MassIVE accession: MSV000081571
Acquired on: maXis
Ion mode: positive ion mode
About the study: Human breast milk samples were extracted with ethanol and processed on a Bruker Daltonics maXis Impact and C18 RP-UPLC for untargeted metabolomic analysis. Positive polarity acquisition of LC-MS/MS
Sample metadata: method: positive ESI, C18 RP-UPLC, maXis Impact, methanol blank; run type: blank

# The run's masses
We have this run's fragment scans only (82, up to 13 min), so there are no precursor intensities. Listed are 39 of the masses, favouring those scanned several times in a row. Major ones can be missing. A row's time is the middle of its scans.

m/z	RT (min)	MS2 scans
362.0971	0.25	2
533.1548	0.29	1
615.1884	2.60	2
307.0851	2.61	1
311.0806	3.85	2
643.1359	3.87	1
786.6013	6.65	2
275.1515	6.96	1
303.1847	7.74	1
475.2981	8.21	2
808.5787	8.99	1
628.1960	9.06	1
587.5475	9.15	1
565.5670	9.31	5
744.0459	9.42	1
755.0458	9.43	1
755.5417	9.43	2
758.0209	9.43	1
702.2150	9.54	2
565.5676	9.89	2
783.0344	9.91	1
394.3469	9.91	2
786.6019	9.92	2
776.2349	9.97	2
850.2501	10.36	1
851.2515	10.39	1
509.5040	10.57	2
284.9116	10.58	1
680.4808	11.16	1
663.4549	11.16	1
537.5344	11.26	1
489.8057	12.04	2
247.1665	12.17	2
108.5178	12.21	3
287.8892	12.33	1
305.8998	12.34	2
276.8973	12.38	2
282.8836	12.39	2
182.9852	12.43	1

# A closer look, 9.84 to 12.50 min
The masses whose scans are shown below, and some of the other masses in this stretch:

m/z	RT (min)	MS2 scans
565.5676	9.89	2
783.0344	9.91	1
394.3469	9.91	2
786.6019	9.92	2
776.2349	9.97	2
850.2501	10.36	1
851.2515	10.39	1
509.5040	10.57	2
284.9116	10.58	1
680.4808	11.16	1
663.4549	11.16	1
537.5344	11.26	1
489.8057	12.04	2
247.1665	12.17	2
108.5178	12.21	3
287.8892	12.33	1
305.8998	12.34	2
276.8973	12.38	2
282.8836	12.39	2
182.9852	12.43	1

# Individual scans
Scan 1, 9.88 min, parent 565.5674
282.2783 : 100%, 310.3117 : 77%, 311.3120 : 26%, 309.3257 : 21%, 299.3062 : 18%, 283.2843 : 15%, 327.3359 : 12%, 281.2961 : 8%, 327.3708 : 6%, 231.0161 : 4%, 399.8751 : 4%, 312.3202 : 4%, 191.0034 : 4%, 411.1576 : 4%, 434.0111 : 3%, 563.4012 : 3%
Likely N-[2-(hexadecanoylamino)ethyl]octadecanamide, CCCCCCCCCCCCCCCCCC(=O)NCCNC(=O)CCCCCCCCCCCCCCC or a close isomer (C36H72N2O2, [M+H]+). Estimated probability 0.73. Likely class: Fatty Acyls.
Peak formulas, by exact mass: 281.2961: C18H37N2+ | 282.2783: C18H36NO+ | 299.3062: C18H39N2O+ | 309.3257: C20H41N2+ | 310.3117: C20H40NO+ | 327.3359: C20H43N2O+

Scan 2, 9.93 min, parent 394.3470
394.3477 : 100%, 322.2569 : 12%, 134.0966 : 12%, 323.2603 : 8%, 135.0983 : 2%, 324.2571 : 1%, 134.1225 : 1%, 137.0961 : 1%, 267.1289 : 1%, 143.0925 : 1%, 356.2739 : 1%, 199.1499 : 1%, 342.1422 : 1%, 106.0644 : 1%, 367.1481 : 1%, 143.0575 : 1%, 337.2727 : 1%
Tentative composition C28H44N+. This scan alone may not settle the call. Estimated probability 0.88.
Peak formulas, by exact mass: 106.0644: C7H8N+ | 134.0966: C9H12N+ | 323.2603: C23H33N+• | 394.3477: C28H44N+ (precursor)

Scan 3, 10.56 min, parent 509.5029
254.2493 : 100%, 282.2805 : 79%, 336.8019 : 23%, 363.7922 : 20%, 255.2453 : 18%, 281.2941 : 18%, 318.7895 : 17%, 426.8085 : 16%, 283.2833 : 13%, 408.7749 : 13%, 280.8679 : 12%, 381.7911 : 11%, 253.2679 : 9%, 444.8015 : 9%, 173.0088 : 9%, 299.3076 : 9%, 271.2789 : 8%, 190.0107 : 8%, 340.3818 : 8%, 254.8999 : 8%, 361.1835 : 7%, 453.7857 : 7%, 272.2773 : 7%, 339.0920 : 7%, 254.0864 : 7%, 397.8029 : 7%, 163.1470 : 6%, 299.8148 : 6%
Tentative composition C32H65N2O2+. This scan alone may not settle the call.

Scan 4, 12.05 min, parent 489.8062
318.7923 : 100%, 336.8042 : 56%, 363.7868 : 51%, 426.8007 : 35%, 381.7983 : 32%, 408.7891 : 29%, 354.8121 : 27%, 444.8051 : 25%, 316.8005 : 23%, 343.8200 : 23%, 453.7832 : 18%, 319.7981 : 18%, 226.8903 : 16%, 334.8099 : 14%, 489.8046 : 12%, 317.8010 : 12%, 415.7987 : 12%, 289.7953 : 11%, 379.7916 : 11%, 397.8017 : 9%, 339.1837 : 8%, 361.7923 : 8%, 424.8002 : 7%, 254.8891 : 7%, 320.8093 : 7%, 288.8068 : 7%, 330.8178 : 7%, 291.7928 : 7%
Likely inorganic or metal-containing ion. Estimated probability 0.80.

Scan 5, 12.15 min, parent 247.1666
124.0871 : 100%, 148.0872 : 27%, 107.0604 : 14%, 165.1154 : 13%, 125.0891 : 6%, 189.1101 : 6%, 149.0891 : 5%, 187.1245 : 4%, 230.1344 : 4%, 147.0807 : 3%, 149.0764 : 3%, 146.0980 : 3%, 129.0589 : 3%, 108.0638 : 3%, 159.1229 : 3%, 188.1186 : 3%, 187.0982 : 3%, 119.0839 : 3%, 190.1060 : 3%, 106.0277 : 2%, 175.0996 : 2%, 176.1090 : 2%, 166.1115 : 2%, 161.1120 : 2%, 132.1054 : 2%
Composition C12H19N6+; not identified further. This scan alone may not settle the call. Estimated probability 0.96.
Peak formulas, by exact mass: 107.0604: C6H7N2+ (loss of C6H12N4) | 124.0871: C6H10N3+ (loss of C6H9N3) | 148.0872: C8H10N3+ (loss of C4H9N3)

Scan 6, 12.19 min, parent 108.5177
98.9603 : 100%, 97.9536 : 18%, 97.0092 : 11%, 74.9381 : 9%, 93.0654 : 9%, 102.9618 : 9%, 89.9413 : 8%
Likely inorganic or metal-containing ion. Estimated probability 0.80.

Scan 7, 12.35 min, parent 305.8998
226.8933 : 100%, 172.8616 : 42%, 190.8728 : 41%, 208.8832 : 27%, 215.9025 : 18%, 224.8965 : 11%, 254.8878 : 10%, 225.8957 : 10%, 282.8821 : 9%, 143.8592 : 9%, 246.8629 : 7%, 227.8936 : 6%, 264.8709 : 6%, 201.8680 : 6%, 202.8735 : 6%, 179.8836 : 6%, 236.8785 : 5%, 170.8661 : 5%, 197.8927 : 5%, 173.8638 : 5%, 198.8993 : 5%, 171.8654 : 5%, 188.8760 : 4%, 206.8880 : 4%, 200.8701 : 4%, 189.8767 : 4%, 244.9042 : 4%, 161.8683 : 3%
Likely inorganic or metal-containing ion. Estimated probability 0.80.

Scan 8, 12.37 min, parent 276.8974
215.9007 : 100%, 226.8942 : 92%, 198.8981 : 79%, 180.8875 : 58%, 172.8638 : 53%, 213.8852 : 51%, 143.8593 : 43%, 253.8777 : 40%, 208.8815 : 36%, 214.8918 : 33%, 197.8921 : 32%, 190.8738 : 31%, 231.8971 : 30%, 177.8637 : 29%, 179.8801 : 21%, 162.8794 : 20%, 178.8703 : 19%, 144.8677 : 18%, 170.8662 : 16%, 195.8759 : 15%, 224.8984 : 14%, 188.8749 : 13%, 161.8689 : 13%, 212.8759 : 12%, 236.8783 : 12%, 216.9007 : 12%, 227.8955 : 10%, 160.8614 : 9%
Likely inorganic or metal-containing ion. Estimated probability 0.80.

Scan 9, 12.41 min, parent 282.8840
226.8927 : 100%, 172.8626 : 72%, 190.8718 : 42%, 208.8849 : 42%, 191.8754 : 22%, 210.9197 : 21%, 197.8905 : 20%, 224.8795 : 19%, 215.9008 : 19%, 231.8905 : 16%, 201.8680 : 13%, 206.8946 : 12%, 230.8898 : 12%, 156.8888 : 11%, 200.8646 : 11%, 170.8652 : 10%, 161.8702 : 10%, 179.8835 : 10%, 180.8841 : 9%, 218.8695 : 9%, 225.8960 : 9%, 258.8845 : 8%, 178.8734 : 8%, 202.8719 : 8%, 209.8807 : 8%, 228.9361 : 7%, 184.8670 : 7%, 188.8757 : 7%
Likely inorganic or metal-containing ion. Estimated probability 0.65.

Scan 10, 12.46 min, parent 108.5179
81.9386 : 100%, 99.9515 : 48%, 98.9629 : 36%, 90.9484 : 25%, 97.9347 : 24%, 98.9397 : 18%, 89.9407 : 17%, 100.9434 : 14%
Likely inorganic or metal-containing ion. Estimated probability 0.80.

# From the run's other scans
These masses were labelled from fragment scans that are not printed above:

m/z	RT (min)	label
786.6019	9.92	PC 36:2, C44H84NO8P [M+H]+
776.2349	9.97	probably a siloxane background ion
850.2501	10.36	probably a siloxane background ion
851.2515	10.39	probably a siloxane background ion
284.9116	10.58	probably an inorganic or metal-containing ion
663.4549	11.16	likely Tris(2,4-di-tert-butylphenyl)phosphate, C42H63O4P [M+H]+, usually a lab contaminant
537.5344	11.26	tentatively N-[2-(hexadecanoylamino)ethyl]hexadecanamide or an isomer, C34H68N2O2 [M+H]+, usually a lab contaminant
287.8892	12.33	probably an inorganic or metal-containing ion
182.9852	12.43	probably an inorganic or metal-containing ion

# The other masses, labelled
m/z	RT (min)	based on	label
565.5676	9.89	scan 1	likely N-[2-(hexadecanoylamino)ethyl]octadecanamide or an isomer, C36H72N2O2 [M+H]+, usually a lab contaminant
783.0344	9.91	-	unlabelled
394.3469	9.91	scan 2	tentatively C28H44N+
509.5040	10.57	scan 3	tentatively C32H65N2O2+
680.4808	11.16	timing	probably [M+NH4]+ of the molecule that gives 663.4549 (likely Tris(2,4-di-tert-butylphenyl)phosphate), usually a lab contaminant
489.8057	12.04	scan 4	probably an inorganic or metal-containing ion
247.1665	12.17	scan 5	probably C12H19N6+
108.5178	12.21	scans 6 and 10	probably an inorganic or metal-containing ion
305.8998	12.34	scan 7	probably an inorganic or metal-containing ion
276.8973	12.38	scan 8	probably an inorganic or metal-containing ion
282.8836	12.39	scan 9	probably an inorganic or metal-containing ion

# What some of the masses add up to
- At 11.16 min, 2 masses probably come from one molecule, likely Tris(2,4-di-tert-butylphenyl)phosphate (C42H63O4P), usually a lab contaminant: 663.4549 [M+H]+ and 680.4808 [M+NH4]+.